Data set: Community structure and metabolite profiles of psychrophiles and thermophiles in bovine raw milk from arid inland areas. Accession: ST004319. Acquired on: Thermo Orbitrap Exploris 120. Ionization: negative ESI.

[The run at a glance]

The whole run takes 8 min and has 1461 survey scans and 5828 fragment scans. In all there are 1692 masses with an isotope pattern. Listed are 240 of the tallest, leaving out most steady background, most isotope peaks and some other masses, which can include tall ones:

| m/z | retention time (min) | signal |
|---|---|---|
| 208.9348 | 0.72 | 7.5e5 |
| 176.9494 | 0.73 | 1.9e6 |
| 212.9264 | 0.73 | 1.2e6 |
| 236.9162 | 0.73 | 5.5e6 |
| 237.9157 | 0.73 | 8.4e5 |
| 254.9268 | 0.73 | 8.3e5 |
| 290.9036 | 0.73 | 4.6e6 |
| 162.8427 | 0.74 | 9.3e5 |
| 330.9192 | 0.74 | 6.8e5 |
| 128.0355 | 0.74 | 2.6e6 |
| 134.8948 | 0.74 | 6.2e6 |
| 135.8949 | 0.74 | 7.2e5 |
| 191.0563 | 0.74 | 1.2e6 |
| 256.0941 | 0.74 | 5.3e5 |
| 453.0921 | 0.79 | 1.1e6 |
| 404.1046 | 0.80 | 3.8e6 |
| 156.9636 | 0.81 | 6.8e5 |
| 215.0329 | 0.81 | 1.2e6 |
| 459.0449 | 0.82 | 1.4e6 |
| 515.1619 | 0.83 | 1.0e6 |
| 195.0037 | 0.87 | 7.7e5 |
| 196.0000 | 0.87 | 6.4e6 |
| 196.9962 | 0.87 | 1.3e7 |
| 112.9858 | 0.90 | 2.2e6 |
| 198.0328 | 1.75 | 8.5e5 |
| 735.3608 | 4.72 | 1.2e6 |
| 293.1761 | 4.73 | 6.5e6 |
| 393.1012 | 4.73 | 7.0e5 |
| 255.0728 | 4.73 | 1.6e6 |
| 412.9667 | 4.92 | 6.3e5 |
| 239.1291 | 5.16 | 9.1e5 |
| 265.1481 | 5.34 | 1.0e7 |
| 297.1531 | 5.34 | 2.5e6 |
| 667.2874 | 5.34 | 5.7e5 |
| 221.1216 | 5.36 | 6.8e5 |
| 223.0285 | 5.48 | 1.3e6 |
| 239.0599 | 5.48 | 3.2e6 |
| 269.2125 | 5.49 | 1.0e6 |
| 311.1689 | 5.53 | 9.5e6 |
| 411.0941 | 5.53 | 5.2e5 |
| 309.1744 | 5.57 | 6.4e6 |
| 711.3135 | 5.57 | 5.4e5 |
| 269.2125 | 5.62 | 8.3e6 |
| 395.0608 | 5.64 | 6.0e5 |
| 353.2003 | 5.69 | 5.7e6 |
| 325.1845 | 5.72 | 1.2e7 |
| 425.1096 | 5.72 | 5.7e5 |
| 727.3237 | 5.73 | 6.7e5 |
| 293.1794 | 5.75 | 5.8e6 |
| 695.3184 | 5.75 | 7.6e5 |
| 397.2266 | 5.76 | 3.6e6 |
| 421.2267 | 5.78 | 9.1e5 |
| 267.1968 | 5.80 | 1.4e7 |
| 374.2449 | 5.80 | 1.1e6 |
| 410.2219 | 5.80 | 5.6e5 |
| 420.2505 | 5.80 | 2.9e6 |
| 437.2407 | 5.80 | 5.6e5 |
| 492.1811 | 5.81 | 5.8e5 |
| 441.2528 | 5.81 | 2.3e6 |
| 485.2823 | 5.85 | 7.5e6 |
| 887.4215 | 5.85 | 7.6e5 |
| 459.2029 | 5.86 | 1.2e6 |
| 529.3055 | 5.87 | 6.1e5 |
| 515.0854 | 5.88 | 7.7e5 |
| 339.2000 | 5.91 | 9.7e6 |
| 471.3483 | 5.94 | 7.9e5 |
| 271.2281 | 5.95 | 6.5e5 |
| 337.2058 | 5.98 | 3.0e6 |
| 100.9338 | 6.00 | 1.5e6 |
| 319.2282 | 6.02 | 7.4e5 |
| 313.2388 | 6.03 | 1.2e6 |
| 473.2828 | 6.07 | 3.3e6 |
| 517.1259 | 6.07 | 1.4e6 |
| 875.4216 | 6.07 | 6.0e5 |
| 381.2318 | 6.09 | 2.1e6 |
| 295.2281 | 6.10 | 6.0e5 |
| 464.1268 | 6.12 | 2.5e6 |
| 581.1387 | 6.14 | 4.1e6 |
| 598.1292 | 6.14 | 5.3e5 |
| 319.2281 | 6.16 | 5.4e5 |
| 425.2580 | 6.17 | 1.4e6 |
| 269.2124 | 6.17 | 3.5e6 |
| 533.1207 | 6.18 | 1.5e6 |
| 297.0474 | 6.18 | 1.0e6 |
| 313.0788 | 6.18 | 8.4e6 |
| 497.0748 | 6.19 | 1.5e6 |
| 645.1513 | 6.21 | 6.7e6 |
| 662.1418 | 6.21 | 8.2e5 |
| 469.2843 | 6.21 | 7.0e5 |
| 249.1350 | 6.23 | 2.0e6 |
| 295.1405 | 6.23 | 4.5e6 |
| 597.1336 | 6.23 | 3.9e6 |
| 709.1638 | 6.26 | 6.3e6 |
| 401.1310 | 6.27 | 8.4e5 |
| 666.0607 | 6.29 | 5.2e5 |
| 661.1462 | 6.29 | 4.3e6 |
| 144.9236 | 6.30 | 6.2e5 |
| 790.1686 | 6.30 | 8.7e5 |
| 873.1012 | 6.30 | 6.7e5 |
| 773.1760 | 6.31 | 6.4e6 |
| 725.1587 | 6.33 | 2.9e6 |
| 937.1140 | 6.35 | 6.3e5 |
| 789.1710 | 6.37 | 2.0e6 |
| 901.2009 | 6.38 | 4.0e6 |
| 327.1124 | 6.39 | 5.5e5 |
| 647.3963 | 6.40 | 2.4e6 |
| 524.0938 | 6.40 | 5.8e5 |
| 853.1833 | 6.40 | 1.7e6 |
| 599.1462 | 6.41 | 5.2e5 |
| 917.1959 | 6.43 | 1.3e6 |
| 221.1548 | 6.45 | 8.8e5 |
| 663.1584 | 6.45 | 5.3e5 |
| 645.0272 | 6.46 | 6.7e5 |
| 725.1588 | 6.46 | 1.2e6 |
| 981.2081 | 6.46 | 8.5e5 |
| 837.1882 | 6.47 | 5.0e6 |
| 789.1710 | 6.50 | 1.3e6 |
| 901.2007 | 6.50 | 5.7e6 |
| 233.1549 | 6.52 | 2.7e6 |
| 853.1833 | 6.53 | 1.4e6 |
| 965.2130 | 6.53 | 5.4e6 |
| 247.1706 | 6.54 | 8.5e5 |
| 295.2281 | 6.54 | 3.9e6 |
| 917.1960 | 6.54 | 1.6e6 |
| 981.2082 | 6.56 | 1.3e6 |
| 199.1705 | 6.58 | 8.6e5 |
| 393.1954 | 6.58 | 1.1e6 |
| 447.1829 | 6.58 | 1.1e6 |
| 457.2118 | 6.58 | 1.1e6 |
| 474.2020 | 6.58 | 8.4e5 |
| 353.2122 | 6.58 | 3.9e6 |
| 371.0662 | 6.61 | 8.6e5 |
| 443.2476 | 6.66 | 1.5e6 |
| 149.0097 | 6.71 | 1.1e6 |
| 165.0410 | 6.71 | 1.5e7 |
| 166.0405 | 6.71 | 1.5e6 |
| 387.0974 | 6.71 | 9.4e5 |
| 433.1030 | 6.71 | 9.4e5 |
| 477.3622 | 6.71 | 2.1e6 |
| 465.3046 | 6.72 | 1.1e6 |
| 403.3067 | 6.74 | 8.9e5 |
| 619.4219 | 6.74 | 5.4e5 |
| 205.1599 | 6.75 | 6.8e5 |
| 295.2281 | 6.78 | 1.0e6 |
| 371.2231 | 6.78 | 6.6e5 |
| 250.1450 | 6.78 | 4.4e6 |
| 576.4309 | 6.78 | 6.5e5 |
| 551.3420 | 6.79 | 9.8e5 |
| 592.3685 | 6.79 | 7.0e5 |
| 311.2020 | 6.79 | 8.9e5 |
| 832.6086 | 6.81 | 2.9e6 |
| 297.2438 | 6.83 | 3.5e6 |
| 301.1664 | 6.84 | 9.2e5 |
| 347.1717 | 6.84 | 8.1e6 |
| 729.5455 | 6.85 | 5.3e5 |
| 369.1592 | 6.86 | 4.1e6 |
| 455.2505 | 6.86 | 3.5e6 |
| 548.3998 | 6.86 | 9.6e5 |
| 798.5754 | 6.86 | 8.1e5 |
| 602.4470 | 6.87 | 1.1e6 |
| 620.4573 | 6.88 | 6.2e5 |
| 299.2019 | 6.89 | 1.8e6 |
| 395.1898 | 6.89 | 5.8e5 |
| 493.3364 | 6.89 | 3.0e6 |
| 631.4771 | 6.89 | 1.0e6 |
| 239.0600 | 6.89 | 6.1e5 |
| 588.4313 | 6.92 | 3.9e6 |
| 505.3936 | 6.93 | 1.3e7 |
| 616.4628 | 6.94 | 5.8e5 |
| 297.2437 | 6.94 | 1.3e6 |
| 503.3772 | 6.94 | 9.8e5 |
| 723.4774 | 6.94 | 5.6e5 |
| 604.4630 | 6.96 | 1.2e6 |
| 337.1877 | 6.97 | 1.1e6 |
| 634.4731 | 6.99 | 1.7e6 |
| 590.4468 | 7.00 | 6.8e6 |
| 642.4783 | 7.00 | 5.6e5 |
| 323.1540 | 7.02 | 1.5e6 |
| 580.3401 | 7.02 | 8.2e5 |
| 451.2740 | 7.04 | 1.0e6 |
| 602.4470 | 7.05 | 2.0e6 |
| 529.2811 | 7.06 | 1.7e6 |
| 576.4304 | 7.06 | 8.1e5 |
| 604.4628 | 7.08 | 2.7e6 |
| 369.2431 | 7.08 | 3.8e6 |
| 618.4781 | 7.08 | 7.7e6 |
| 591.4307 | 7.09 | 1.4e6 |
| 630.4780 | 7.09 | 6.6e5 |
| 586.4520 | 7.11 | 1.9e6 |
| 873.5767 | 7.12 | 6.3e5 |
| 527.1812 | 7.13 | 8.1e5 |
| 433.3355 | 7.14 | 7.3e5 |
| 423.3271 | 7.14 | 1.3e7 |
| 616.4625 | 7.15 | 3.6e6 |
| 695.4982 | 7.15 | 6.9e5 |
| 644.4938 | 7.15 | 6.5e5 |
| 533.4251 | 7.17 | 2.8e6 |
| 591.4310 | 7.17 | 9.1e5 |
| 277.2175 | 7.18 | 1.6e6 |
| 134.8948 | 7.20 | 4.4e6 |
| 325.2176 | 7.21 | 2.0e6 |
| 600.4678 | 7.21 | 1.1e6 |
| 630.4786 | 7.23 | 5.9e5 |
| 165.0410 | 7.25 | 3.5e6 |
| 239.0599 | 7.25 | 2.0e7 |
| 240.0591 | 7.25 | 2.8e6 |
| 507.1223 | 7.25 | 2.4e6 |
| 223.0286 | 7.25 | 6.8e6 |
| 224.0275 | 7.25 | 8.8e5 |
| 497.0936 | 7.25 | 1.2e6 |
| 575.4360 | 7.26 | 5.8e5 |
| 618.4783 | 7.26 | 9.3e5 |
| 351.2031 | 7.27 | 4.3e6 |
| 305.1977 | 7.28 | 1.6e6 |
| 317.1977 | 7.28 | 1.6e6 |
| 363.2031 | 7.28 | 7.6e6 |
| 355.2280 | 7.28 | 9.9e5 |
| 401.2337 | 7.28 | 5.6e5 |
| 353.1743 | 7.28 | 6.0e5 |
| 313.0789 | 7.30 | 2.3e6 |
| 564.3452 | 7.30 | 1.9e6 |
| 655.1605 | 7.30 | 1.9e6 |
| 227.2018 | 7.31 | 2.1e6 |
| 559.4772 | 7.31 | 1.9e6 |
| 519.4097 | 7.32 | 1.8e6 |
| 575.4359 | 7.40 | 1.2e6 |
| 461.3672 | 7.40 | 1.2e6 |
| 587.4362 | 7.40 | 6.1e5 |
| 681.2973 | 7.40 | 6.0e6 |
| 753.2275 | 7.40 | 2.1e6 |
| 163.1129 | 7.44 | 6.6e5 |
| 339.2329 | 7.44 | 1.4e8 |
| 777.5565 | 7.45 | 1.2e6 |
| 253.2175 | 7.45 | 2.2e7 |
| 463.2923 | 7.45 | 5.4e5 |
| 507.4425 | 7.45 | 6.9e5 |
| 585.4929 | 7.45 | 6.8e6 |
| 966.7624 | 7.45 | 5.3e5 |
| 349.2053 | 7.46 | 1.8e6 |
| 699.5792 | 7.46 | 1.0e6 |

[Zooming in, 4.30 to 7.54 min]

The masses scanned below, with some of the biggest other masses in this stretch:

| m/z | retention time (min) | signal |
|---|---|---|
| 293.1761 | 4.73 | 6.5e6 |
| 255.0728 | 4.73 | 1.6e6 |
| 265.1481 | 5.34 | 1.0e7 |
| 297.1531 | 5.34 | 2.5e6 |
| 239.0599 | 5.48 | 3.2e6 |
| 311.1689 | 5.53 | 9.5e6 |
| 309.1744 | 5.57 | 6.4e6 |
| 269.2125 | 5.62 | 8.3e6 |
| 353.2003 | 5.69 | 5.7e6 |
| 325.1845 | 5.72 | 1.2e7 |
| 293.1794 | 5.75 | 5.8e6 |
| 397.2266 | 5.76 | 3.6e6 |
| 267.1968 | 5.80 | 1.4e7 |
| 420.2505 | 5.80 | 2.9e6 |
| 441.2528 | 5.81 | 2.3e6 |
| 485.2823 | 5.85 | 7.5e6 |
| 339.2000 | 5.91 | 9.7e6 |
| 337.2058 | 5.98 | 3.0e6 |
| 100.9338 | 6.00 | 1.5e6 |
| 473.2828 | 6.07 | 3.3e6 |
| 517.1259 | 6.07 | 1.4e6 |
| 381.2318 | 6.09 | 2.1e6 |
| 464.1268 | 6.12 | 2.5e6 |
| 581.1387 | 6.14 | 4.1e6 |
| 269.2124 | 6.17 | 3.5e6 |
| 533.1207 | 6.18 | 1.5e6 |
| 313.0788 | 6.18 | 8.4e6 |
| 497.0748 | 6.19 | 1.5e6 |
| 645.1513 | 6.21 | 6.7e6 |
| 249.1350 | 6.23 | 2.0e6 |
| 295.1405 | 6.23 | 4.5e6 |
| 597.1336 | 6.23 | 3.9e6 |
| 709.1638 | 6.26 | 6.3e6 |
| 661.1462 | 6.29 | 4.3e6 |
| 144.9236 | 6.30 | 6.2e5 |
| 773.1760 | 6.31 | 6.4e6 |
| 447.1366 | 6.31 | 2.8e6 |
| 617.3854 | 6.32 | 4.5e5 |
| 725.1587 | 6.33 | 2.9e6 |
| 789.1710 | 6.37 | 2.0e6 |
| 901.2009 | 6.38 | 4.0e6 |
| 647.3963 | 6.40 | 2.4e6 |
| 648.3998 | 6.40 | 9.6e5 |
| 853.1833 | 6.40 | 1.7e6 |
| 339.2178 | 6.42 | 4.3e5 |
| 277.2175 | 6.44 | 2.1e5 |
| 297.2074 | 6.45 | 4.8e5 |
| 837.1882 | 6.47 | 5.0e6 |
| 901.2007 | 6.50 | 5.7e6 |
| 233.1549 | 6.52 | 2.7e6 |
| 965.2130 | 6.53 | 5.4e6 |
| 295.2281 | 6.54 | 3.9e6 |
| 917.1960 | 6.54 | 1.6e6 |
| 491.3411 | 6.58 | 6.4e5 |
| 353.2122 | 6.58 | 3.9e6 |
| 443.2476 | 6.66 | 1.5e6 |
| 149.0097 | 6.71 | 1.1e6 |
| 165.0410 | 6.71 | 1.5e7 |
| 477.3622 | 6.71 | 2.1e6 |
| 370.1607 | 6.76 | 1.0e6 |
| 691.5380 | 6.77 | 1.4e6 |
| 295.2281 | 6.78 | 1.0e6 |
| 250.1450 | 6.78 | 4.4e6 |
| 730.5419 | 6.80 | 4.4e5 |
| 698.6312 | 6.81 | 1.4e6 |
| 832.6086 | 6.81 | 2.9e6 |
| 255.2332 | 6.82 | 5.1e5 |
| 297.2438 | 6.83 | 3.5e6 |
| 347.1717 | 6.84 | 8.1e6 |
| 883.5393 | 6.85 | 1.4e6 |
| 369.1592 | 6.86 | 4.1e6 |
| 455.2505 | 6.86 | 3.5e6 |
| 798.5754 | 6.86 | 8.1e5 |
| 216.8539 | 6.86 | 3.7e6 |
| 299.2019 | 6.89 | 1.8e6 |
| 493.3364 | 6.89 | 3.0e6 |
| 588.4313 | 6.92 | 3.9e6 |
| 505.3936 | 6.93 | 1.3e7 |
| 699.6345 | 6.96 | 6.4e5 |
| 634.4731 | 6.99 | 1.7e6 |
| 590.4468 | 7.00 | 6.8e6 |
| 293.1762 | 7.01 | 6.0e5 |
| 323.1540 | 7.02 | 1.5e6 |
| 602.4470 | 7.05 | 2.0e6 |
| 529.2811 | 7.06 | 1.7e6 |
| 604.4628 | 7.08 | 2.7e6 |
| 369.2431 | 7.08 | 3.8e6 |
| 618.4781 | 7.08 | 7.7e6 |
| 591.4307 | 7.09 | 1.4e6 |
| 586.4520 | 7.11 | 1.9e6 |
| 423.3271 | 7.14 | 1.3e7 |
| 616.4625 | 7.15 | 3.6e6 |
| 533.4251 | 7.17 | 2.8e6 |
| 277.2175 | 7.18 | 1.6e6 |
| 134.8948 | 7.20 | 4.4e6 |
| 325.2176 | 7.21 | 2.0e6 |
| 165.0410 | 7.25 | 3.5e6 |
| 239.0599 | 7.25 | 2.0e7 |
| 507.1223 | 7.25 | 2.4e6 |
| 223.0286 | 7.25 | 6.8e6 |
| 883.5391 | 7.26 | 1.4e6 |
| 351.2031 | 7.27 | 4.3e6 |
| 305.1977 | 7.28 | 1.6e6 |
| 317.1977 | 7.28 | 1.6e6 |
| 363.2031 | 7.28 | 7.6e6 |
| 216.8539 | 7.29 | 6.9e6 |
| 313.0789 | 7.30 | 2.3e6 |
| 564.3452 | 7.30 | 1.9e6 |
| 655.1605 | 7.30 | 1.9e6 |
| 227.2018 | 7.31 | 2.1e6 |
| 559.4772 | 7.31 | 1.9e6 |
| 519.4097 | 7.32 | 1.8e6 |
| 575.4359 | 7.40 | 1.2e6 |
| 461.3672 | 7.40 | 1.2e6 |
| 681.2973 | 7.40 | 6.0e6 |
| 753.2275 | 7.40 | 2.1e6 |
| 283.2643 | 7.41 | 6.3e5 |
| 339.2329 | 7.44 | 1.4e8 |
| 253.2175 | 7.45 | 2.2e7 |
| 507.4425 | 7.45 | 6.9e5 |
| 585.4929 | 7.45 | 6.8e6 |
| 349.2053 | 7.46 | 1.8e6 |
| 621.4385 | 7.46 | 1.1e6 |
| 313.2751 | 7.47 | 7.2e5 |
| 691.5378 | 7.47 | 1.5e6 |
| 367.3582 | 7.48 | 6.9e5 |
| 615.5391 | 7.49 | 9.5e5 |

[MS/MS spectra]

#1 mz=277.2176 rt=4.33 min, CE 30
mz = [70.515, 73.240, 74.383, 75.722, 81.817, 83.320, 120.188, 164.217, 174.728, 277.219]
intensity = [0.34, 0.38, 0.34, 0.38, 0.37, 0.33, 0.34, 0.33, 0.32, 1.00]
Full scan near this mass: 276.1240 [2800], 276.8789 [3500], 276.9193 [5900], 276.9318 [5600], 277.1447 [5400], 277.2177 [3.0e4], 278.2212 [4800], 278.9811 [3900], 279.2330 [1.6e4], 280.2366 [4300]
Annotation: Best ion formula, uncertain: C18H29O2-. A better scan would help confirm this. Much of the strong signal is not assigned to this ion.

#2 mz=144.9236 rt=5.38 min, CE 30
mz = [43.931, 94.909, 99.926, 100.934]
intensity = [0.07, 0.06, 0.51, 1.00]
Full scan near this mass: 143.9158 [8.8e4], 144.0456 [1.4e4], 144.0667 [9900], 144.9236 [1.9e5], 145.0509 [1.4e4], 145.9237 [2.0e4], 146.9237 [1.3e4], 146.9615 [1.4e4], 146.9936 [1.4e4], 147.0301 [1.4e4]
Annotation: Reads as inorganic or metal-containing ion. A better scan would help confirm this.

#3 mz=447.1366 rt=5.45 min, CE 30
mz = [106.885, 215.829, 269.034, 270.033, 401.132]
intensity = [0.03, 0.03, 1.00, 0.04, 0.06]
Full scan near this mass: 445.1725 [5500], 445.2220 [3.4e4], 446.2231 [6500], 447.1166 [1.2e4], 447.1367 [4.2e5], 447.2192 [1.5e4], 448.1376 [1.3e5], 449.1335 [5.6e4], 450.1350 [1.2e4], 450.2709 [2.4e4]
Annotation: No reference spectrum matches. Ranked ion formulas (unconfirmed): C25H20FN2O5-, score 0.37.

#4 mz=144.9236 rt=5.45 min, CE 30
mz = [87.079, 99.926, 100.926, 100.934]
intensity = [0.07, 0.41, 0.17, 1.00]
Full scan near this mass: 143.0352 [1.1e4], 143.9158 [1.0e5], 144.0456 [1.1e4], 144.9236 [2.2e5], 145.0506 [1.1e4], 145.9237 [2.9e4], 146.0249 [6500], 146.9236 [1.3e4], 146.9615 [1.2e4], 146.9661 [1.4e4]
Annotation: Reads as inorganic or metal-containing ion. A better scan would help confirm this.

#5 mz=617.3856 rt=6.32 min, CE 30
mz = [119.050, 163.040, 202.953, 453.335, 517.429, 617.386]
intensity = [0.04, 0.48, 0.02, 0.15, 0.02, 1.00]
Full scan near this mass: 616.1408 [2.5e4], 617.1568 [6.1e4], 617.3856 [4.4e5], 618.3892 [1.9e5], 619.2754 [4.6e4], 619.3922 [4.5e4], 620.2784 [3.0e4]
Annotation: Best ion formula, uncertain: C39H53O6-.
Peak formulas, by exact mass:
  119.050 = C8H7O-
  163.040 = C9H7O3-
  617.386 = precursor

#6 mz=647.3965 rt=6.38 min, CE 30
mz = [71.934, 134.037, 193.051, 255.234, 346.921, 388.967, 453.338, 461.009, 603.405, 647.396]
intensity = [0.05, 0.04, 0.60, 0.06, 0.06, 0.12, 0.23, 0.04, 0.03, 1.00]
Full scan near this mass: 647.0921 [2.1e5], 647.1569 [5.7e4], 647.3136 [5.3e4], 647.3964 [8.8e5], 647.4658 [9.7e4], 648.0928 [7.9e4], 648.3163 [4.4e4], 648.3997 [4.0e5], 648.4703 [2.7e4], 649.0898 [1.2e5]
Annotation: Composition C40H55O7-; not identified further. Class: Prenol lipids.
Peak formulas, by exact mass:
  193.051 = C10H9O4-
  255.234 = C16H31O2-
  453.338 = C30H45O3-
  603.405 = C39H55O5- loss of CO2
  647.396 = precursor

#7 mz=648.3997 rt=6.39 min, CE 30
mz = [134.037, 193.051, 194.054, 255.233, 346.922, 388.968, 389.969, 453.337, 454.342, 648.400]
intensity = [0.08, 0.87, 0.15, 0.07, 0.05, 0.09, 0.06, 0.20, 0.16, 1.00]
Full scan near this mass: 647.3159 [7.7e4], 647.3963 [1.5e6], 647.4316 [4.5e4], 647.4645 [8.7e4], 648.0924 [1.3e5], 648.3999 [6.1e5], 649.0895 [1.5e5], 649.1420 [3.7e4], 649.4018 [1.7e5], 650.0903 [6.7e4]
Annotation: Ion C40H55O7-, likely [M-H]- of C40H56O7; structure open. The selected precursor is its M+1 isotope peak.

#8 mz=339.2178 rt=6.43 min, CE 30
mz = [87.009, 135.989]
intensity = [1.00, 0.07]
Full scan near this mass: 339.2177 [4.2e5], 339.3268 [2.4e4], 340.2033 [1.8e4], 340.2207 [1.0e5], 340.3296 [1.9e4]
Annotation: A weak lead: FA 18:3;O, C18H30O3, [M+HCOO]-. This ion alone may not settle the call.
Peak formulas, by exact mass:
  87.009 = C3H3O3-

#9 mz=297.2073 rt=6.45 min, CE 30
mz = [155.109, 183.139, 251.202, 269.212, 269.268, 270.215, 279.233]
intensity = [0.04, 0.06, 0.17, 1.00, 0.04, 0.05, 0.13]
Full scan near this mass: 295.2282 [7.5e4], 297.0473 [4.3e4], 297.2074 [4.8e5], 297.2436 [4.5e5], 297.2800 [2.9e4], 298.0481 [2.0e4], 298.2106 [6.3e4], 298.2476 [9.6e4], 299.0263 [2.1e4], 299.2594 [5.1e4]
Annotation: Composition C17H29O4-; not identified further.
Peak formulas, by exact mass:
  183.139 = C11H19O2-
  251.202 = C16H27O2- loss of CH2O2
  269.212 = C16H29O3- loss of CO

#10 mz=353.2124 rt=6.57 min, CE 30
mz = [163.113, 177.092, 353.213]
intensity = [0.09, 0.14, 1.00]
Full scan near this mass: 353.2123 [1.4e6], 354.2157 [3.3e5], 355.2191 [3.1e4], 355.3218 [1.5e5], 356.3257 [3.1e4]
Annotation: Ion C23H29O3-, likely [M-H]- of C23H30O3; structure open. Class: Benzene and substituted derivatives.
Candidates for C23H30O3 [M-H]-, with the chance of each:
  0.10 Cc1cc(Cc2cc(C)cc(C(C)(C)C=O)c2O)c(O)c(C(C)(C)C)c1 (in silico)
  0.09 Cc1cc(C(C)(C)C)cc(Cc2cc(C(C)(C)C)cc(C=O)c2O)c1O
  0.04 Cc1cc(Cc2cc(C=O)cc(C(C)(C)C)c2O)c(O)c(C(C)(C)C)c1 (in silico)
  0.03 bis(3-tert-butyl-2-hydroxy-5-methylphenyl)methanone, Cc1cc(C(=O)c2cc(C)cc(C(C)(C)C)c2O)c(O)c(C(C)(C)C)c1
  0.74 none of these
Peak formulas, by exact mass:
  163.113 = C11H15O-
  177.092 = C11H13O2-
  353.213 = precursor

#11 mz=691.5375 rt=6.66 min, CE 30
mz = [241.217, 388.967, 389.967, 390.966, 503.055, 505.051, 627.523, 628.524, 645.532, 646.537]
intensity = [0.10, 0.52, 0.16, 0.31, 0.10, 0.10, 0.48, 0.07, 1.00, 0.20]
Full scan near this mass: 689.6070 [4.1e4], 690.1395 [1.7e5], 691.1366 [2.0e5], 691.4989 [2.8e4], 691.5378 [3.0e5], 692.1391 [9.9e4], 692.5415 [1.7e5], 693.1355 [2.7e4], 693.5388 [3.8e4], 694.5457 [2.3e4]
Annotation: Reads as inorganic or metal-containing ion. The spectrum may be mixed.

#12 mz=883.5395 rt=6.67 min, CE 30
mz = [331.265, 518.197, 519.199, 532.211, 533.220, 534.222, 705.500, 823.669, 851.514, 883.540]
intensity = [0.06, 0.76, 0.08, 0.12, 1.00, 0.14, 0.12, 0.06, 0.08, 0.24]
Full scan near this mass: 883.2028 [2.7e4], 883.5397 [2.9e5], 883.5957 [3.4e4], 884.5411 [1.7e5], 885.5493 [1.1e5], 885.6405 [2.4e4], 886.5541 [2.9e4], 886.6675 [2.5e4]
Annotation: Best ion formula, uncertain: C55H71N4O6-. Class: Tetrapyrroles and derivatives.
Peak formulas, by exact mass:
  331.265 = C22H35O2-
  532.211 = C32H28N4O4-•
  533.220 = C32H29N4O4-
  851.514 = C54H67N4O5- loss of CH4O
  883.540 = precursor

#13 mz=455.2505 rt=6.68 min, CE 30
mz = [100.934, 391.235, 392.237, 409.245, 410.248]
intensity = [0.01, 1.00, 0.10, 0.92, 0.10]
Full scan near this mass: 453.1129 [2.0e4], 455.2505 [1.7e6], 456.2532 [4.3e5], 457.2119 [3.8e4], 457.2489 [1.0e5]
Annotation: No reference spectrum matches. No formula scored well. Neutral losses: CH2O2 to 409.245, CH2O2 + H2O to 391.235.

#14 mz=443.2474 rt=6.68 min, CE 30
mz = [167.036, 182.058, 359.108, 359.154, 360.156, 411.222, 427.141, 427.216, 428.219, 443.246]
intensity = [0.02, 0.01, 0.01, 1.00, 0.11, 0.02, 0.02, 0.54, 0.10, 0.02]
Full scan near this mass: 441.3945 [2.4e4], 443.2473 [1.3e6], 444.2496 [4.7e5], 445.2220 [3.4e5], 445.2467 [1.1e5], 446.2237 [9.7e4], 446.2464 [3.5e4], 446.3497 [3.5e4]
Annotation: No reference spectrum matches. Ranked ion formulas (unconfirmed): C23H39O6S-, score 0.44.

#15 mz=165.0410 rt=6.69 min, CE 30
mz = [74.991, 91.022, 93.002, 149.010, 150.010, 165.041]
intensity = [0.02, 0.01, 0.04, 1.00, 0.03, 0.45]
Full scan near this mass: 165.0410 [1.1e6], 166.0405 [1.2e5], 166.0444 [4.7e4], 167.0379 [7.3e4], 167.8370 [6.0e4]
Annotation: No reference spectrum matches. Ranked ion formulas (unconfirmed): C6H13OS2-, score 0.41.

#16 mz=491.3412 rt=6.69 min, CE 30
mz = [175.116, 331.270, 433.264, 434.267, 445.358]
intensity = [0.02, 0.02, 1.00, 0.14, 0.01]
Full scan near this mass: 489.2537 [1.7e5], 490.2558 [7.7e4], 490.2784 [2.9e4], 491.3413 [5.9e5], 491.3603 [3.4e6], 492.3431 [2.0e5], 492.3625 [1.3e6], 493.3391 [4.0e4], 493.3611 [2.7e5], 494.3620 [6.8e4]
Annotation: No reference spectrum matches. Ranked ion formulas (unconfirmed): C26H51O6S-, score 0.10. The spectrum may be mixed.

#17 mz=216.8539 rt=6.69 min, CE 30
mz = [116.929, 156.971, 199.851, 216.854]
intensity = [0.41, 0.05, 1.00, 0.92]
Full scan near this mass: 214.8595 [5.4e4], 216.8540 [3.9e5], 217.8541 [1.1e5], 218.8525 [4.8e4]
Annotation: Reads as inorganic or metal-containing ion. A better scan would help confirm this.

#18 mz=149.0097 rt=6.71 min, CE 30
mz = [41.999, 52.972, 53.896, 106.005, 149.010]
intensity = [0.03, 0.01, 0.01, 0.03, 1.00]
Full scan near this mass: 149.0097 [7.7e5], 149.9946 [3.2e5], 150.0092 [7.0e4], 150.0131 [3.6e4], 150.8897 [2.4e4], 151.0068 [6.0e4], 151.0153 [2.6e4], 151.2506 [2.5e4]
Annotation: Best ion formula, uncertain: C4H5O6-.

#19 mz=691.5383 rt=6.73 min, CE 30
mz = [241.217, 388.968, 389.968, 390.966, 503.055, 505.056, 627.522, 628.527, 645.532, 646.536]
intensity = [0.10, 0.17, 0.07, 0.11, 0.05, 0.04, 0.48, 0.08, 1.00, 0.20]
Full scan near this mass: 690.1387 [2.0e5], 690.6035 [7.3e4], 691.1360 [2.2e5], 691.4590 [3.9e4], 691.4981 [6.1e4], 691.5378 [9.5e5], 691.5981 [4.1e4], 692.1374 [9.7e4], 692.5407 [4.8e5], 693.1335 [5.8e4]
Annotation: Reads as inorganic or metal-containing ion.

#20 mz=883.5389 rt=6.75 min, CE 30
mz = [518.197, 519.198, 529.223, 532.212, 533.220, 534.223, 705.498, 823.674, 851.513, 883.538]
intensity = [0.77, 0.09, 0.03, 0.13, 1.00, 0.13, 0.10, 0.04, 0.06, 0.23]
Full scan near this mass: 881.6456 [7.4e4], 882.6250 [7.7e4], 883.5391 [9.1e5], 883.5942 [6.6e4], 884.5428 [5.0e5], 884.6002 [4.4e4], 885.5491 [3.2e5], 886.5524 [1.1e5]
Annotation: Best ion formula, uncertain: C55H71N4O6-. Class: Tetrapyrroles and derivatives.
Peak formulas, by exact mass:
  533.220 = C32H29N4O4-
  851.513 = C54H67N4O5- loss of CH4O
  883.538 = precursor

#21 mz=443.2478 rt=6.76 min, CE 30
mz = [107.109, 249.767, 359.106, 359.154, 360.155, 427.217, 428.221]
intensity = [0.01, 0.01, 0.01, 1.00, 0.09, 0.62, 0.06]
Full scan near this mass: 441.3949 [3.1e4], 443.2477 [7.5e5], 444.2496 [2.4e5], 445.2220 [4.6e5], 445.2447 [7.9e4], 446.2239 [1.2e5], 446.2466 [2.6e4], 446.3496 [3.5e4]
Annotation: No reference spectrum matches. Ranked ion formulas (unconfirmed): C23H39O6S-, score 0.37.

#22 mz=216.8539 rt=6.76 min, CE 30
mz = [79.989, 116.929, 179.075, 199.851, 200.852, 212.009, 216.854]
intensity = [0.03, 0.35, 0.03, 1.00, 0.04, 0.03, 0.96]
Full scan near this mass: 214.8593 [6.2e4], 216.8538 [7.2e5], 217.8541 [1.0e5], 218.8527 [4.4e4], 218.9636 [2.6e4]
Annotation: Reads as inorganic or metal-containing ion.

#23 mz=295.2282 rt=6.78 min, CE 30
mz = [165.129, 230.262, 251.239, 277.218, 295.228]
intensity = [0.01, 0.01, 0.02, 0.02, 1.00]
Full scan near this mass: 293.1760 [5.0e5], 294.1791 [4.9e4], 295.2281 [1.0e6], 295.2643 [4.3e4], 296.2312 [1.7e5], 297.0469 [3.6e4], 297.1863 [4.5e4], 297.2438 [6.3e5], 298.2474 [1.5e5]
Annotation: Ion C18H31O3-, likely [M-H]- of C18H32O3; structure open.
Peak formulas, by exact mass:
  165.129 = C11H17O-
  251.239 = C17H31O- loss of CO2
  277.218 = C18H29O2- loss of H2O
  295.228 = precursor

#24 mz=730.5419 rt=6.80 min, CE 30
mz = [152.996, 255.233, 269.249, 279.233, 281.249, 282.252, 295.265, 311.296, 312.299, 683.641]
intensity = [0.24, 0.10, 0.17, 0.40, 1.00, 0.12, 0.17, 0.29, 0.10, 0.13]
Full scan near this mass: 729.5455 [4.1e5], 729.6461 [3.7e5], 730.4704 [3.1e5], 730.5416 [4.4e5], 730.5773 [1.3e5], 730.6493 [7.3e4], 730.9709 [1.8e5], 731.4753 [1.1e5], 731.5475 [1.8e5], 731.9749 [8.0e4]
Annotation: Ion C40H77NO8P-, likely [M-H]- of C40H78NO8P; structure open. Class: Glycerophospholipids. The spectrum may be mixed.
Peak formulas, by exact mass:
  152.996 = C3H6O5P-
  255.233 = C16H31O2-
  269.249 = C17H33O2-
  279.233 = C18H31O2-
  281.249 = C18H33O2-
  295.265 = C19H35O2-
  311.296 = C20H39O2-

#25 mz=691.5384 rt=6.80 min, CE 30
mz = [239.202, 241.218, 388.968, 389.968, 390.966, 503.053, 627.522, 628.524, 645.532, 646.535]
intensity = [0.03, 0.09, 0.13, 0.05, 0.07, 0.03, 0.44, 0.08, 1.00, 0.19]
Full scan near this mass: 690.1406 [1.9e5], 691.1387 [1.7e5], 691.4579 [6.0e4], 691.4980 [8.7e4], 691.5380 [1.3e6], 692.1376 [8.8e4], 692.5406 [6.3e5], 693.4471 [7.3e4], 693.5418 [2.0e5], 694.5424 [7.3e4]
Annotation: Reads as inorganic or metal-containing ion.

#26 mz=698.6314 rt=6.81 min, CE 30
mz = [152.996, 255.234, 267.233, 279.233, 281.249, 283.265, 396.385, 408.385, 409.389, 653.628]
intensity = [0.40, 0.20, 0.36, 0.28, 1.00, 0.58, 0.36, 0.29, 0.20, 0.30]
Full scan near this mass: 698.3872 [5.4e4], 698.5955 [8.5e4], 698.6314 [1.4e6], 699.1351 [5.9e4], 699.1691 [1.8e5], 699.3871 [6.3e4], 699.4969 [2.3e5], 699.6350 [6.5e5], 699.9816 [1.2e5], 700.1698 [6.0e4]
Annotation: Best ion formula, uncertain: C42H84NO6-.
Peak formulas, by exact mass:
  255.234 = C16H31O2-
  267.233 = C17H31O2-
  279.233 = C18H31O2-
  281.249 = C18H33O2-
  283.265 = C18H35O2-
  396.385 = C25H50NO2-
  408.385 = C26H50NO2-

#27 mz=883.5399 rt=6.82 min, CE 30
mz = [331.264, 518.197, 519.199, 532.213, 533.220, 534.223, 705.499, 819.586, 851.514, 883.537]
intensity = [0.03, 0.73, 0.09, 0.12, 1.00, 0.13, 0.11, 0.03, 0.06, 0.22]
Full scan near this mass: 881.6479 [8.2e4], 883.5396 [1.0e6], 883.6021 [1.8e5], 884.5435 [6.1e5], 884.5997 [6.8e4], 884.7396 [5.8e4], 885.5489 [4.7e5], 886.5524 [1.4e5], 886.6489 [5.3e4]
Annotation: Best ion formula, uncertain: C55H71N4O6-. Class: Tetrapyrroles and derivatives.
Peak formulas, by exact mass:
  533.220 = C32H29N4O4-
  851.514 = C54H67N4O5- loss of CH4O
  883.537 = precursor

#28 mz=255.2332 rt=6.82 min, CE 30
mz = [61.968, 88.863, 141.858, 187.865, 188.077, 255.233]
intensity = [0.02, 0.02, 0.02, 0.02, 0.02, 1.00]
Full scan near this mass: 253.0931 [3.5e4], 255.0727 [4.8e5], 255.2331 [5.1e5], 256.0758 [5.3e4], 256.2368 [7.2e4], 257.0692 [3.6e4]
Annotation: Best ion formula, uncertain: C16H31O2-. Possibly formed in the source.

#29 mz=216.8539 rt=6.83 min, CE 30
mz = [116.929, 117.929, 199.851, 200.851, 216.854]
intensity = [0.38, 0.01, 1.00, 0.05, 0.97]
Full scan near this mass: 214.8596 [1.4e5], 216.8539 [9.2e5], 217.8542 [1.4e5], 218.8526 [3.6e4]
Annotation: Reads as inorganic or metal-containing ion.

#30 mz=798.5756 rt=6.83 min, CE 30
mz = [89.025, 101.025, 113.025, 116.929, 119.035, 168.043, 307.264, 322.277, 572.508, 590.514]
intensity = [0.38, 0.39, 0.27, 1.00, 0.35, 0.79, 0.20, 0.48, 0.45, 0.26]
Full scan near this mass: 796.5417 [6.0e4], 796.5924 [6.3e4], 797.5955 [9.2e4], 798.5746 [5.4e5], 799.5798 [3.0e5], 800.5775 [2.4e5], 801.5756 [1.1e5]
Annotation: Composition C44H80NO11-; not identified further.
Peak formulas, by exact mass:
  89.025 = C3H5O3-
  101.025 = C4H5O3-
  113.025 = C5H5O3-
  119.035 = C4H7O4-
  168.043 = C8H8O4-•
  307.264 = C20H35O2-
  322.277 = C20H36NO2-
  572.508 = C37H66NO3-

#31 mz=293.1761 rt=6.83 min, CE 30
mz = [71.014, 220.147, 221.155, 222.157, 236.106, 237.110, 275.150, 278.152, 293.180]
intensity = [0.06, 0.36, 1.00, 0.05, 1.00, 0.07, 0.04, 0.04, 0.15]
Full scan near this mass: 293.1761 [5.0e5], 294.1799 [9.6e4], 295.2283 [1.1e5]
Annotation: Tentatively CC(C)(C)C1=CC(O)(CCC(=O)O)C=C(C(C)(C)C)C1=O or a related isomer (C17H26O4, [M-H]-).
Candidates for C17H26O4 [M-H]-, with the chance of each:
  0.40 CC(C)(C)C1=CC(O)(CCC(=O)O)C=C(C(C)(C)C)C1=O
  0.10 2-(3,5-ditert-butyl-4-hydroxyphenoxy)propanoic acid, CC(Oc1cc(C(C)(C)C)c(O)c(C(C)(C)C)c1)C(=O)O
  0.50 none of these
Peak formulas, by exact mass:
  71.014 = C3H3O2-
  220.147 = C14H20O2-•
  221.155 = C14H21O2- loss of C3H4O2
  236.106 = C13H16O4-•
  293.180 = precursor

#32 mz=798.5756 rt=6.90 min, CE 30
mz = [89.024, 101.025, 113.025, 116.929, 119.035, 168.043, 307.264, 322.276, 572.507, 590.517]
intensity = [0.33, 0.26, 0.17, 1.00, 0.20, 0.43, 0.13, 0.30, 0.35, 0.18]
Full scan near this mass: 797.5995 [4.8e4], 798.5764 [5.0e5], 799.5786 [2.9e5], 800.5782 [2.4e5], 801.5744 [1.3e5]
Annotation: Composition C44H80NO11-; not identified further.
Peak formulas, by exact mass:
  89.024 = C3H5O3-
  101.025 = C4H5O3-
  113.025 = C5H5O3-
  119.035 = C4H7O4-
  168.043 = C8H8O4-•
  307.264 = C20H35O2-
  322.276 = C20H36NO2-
  572.507 = C37H66NO3-
  590.517 = C37H68NO4-

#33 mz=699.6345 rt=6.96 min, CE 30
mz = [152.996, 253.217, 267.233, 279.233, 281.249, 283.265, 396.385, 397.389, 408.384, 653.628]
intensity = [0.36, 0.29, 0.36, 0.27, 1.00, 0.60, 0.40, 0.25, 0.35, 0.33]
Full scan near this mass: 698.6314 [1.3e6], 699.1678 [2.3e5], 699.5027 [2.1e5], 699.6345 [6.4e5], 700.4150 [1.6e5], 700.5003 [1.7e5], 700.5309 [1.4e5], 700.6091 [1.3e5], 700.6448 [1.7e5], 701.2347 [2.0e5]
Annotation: Composition C42H84NO6-; not identified further. Class: Sphingolipids. The selected precursor is its M+1 isotope peak. The spectrum may be mixed.

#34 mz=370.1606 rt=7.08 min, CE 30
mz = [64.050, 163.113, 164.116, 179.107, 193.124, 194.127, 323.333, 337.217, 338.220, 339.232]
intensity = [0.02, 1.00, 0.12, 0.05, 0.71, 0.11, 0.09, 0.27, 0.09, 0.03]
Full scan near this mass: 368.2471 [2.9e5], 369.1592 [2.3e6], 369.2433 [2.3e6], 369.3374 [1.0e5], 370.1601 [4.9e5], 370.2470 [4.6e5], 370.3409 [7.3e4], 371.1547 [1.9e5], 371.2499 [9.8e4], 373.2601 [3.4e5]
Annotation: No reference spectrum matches. Ranked ion formulas (unconfirmed): C20H24N3O2S-, score 0.72. The first would be C20H25N3O2S as [M-H]-. If C20H24N3O2S-: peaks explained: 193.124 C12H17O2-, 163.113 C11H15O-. The spectrum may be mixed.

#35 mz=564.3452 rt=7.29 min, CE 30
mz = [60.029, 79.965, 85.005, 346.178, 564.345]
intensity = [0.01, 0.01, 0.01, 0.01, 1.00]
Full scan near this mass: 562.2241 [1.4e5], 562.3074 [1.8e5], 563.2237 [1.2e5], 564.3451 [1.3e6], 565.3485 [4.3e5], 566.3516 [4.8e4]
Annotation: Best ion formula, uncertain: C33H46N3O5-.
Candidates for C33H47N3O5 [M-H]-, with the chance of each:
  0.37 CC(C)(C)c1cc(Cn2c(=O)[nH]c(=O)n(Cc3cc(C(C)(C)C)c(O)c(C(C)(C)C)c3)c2=O)cc(C(C)(C)C)c1O
  0.63 none of these
Peak formulas, by exact mass:
  85.005 = C2HN2O2-
  346.178 = C18H24N3O4-
  564.345 = precursor

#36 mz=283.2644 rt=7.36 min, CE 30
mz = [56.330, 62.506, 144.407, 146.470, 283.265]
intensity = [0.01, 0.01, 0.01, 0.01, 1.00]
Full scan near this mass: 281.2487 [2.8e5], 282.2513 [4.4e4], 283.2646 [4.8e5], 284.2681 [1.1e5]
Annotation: Composition C18H35O2-; not identified further. A better scan would help confirm this.

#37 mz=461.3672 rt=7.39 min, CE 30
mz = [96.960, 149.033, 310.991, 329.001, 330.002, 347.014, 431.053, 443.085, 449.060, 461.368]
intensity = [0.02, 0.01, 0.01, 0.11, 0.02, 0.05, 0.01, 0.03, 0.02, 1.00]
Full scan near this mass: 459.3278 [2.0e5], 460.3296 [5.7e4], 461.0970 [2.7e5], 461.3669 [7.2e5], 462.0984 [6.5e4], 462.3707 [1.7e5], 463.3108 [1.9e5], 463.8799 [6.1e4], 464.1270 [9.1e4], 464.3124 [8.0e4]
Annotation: Best ion formula, uncertain: C26H53O4S-.

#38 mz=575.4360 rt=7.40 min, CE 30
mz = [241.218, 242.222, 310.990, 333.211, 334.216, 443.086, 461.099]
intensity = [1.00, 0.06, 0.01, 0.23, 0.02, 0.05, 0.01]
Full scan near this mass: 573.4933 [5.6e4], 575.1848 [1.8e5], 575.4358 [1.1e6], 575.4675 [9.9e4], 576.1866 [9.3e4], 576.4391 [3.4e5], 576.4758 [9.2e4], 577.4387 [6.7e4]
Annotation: Best ion formula, uncertain: C35H59O6-. This ion alone may not settle the call.
Peak formulas, by exact mass:
  241.218 = C15H29O2-

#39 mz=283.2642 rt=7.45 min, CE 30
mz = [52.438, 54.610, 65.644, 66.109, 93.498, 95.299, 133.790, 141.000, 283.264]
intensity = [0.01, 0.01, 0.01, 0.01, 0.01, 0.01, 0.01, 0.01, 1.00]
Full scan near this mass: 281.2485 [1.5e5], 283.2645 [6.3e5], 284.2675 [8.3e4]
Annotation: Composition C18H35O2-; not identified further. A better scan would help confirm this.

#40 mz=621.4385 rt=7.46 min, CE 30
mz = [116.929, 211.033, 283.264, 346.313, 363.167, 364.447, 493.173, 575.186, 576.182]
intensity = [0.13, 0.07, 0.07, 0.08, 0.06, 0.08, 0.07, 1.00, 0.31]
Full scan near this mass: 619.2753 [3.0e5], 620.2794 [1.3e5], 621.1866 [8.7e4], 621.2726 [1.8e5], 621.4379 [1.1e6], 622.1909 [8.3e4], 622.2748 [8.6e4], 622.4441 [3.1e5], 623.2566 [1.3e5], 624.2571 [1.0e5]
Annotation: Best ion formula, uncertain: C36H61O8-. Much of the strong signal is not assigned to this ion.

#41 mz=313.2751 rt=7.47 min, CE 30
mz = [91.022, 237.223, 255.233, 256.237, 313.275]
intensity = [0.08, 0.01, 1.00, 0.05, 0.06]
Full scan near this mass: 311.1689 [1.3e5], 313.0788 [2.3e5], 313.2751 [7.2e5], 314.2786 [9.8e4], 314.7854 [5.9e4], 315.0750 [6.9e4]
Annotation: A weak lead: FA 19:0;O, C19H38O3, [M-H]-.
Peak formulas, by exact mass:
  255.233 = C16H31O2- loss of C3H6O
  313.275 = precursor

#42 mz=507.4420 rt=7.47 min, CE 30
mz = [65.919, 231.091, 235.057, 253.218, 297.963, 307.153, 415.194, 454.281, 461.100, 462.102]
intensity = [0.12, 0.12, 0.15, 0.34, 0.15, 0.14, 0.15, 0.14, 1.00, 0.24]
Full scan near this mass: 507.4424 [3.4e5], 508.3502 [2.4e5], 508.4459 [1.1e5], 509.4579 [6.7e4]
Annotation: Best ion formula, uncertain: C32H59O4-. Much of the strong signal is not assigned to this ion.

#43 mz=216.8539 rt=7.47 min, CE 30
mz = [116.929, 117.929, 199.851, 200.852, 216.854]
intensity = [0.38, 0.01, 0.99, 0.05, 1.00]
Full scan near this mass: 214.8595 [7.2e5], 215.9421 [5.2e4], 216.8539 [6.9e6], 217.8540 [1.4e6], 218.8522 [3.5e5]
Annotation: Reads as inorganic or metal-containing ion.

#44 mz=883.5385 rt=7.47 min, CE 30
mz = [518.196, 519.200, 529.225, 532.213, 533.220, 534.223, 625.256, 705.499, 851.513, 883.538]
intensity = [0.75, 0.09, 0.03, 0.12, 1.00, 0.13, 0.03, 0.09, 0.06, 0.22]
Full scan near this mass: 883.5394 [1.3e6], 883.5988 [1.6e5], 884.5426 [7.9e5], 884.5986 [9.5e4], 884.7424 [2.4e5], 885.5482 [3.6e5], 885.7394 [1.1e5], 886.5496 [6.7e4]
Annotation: Best ion formula, uncertain: C55H71N4O6-. Class: Tetrapyrroles and derivatives.
Peak formulas, by exact mass:
  533.220 = C32H29N4O4-
  851.513 = C54H67N4O5- loss of CH4O
  883.538 = precursor

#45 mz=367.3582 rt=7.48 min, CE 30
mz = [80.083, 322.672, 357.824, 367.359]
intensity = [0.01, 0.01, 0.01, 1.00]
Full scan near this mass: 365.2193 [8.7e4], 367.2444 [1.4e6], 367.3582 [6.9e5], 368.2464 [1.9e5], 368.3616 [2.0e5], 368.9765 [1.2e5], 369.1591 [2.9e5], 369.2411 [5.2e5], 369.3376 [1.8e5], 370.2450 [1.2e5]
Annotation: Best ion formula, uncertain: C24H47O2-. The spectrum may be mixed.

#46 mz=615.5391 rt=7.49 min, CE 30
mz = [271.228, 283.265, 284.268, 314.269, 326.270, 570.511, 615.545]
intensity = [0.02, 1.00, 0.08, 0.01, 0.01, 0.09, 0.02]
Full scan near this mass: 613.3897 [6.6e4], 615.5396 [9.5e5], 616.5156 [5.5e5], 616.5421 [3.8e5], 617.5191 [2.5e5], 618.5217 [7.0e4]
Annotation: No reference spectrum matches. Ranked ion formulas (unconfirmed): C40H71O4-, score 0.20.

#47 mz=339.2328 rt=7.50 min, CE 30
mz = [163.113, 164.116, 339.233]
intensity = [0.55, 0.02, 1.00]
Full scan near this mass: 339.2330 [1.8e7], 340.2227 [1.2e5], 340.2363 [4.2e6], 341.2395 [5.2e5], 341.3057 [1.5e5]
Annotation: [M-H]- of C23H32O2, probably 2,2`-Methylenebis(6-tert-butyl-p-cresol), Cc1cc(Cc2cc(C)cc(C(C)(C)C)c2O)c(O)c(C(C)(C)C)c1. Class: Benzene and substituted derivatives.
Candidates for C23H32O2 [M-H]-, with the chance of each:
  0.88 2,2`-Methylenebis(6-tert-butyl-p-cresol), Cc1cc(Cc2cc(C)cc(C(C)(C)C)c2O)c(O)c(C(C)(C)C)c1
  0.12 none of these
Peak formulas, by exact mass:
  163.113 = C11H15O-
  339.233 = precursor

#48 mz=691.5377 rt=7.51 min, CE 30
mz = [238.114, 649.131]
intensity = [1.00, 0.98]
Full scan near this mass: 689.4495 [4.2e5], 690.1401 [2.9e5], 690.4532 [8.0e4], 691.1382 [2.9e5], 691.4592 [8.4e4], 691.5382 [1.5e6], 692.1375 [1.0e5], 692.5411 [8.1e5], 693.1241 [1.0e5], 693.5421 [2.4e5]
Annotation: Reads as inorganic or metal-containing ion. A better scan would help confirm this.

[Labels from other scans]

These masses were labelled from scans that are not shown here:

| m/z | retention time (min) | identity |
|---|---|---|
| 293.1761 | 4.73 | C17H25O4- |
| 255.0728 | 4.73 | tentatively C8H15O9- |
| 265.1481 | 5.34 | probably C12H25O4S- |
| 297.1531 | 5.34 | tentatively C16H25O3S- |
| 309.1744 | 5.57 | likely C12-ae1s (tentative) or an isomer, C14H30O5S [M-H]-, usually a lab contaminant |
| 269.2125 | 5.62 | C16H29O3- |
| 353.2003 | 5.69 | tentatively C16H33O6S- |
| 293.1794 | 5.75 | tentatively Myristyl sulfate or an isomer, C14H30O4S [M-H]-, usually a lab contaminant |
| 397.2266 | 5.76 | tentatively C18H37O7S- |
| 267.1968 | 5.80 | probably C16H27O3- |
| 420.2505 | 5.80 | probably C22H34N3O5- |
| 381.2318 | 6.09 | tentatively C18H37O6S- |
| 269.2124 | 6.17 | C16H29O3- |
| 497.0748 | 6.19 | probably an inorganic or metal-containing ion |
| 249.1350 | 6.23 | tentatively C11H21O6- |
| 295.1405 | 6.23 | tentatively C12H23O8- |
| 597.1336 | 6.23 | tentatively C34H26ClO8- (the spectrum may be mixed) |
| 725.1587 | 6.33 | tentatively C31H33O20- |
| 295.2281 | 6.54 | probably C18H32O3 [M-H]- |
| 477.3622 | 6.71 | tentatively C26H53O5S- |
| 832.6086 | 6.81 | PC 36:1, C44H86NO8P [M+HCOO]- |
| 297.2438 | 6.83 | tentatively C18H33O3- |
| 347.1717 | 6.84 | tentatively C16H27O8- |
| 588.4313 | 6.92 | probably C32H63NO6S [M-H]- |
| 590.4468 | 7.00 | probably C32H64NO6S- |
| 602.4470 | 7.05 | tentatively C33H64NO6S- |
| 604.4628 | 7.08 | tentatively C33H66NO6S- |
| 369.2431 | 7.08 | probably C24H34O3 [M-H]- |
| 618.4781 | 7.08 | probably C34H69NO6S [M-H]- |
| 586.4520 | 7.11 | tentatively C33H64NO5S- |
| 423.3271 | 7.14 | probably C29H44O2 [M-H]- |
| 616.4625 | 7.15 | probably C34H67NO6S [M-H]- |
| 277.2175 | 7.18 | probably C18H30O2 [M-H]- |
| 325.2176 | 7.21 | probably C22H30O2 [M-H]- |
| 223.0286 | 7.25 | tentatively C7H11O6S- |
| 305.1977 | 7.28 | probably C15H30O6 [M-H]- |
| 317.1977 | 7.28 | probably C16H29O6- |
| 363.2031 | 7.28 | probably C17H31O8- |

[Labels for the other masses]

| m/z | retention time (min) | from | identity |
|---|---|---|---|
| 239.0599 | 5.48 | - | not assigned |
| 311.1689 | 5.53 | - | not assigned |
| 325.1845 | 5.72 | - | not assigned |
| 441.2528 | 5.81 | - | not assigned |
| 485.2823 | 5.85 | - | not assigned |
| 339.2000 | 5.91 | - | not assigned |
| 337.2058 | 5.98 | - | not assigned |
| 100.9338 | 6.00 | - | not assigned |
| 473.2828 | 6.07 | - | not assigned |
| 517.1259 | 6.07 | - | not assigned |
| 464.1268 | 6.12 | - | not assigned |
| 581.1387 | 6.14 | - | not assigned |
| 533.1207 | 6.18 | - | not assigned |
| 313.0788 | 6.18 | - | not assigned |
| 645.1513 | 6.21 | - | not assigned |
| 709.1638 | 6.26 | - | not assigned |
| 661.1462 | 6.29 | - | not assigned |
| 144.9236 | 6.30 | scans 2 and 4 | probably an inorganic or metal-containing ion |
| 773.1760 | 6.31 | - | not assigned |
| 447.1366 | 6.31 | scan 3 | not assigned |
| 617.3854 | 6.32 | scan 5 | tentatively C39H53O6- |
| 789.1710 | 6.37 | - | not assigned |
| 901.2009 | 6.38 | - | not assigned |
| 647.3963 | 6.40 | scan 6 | C40H55O7- |
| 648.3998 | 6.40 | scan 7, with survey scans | probably an isotope peak of 647.3963 |
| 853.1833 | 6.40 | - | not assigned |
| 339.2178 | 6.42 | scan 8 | tentatively FA 18:3;O, C18H30O3 [M+HCOO]- |
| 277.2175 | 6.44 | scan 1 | tentatively C18H29O2- (the spectrum may be mixed) |
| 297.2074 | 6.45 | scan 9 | C17H29O4- |
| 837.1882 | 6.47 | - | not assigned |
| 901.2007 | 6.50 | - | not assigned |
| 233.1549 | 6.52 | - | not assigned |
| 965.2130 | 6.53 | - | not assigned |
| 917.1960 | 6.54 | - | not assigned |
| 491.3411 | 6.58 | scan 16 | not assigned |
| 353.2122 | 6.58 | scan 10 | probably C23H30O3 [M-H]- |
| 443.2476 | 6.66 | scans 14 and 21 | not assigned |
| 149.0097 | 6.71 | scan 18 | tentatively C4H5O6- |
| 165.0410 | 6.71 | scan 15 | not assigned |
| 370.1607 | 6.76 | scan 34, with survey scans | probably an isotope peak of 369.1592 |
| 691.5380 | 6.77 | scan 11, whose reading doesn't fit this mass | not assigned |
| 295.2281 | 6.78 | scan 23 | probably C18H32O3 [M-H]- |
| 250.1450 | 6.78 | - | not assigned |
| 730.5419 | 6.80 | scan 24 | probably C40H78NO8P [M-H]- (the spectrum may be mixed) |
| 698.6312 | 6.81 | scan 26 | tentatively C42H84NO6- |
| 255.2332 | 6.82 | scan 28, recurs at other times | tentatively C16H31O2- (perhaps background, or a peak's tail) |
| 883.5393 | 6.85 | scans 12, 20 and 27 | tentatively C55H71N4O6- |
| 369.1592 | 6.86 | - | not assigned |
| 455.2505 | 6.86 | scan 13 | not assigned |
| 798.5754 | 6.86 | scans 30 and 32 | C44H80NO11- |
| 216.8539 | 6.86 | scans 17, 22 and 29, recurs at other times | probably an inorganic or metal-containing ion (perhaps background, or a peak's tail) |
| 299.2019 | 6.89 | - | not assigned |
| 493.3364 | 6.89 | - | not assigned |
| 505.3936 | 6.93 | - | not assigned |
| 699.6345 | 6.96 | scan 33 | perhaps an isotope peak of C42H84NO6- |
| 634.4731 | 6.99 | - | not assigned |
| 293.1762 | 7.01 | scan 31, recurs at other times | tentatively CC(C)(C)C1=CC(O)(CCC(=O)O)C=C(C(C)(C)C)C1=O or an isomer, C17H26O4 [M-H]-, usually a lab contaminant (perhaps background, or a peak's tail) |
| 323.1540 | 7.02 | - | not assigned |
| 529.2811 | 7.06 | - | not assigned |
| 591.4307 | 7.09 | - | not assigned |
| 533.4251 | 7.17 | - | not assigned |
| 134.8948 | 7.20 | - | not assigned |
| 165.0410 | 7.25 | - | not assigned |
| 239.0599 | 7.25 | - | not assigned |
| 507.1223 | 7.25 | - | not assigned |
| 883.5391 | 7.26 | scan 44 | tentatively C55H71N4O6- |
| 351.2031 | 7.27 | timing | probably [M+HCOO]- of the molecule that gives 305.1977 (C15H30O6) |
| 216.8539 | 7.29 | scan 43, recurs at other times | probably an inorganic or metal-containing ion (perhaps background, or a peak's tail) |
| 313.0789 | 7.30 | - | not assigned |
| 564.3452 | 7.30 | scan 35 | tentatively C33H46N3O5- |
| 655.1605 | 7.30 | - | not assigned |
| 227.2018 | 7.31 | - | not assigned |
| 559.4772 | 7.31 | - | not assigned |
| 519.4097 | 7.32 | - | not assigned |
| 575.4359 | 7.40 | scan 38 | tentatively C35H59O6- |
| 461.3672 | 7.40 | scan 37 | tentatively C26H53O4S- |
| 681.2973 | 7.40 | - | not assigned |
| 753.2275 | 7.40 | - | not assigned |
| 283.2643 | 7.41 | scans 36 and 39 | probably C18H35O2- |
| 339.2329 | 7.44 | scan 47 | likely 2,2`-Methylenebis(6-tert-butyl-p-cresol), C23H32O2 [M-H]-, usually a lab contaminant |
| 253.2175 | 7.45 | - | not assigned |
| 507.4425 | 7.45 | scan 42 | tentatively C32H59O4- (the spectrum may be mixed) |
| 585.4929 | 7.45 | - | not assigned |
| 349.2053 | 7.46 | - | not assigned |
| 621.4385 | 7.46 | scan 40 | tentatively C36H61O8- (the spectrum may be mixed) |
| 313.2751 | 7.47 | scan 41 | tentatively FA 19:0;O, C19H38O3 [M-H]- |
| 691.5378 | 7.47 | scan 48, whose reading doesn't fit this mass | not assigned |
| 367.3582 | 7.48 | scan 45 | tentatively C24H47O2- (the spectrum may be mixed) |
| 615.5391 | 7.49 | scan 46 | not assigned |

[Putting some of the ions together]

- At 7.28 min, 2 masses probably come from one molecule, C15H30O6: 305.1977 [M-H]- and 351.2031 [M+HCOO]-.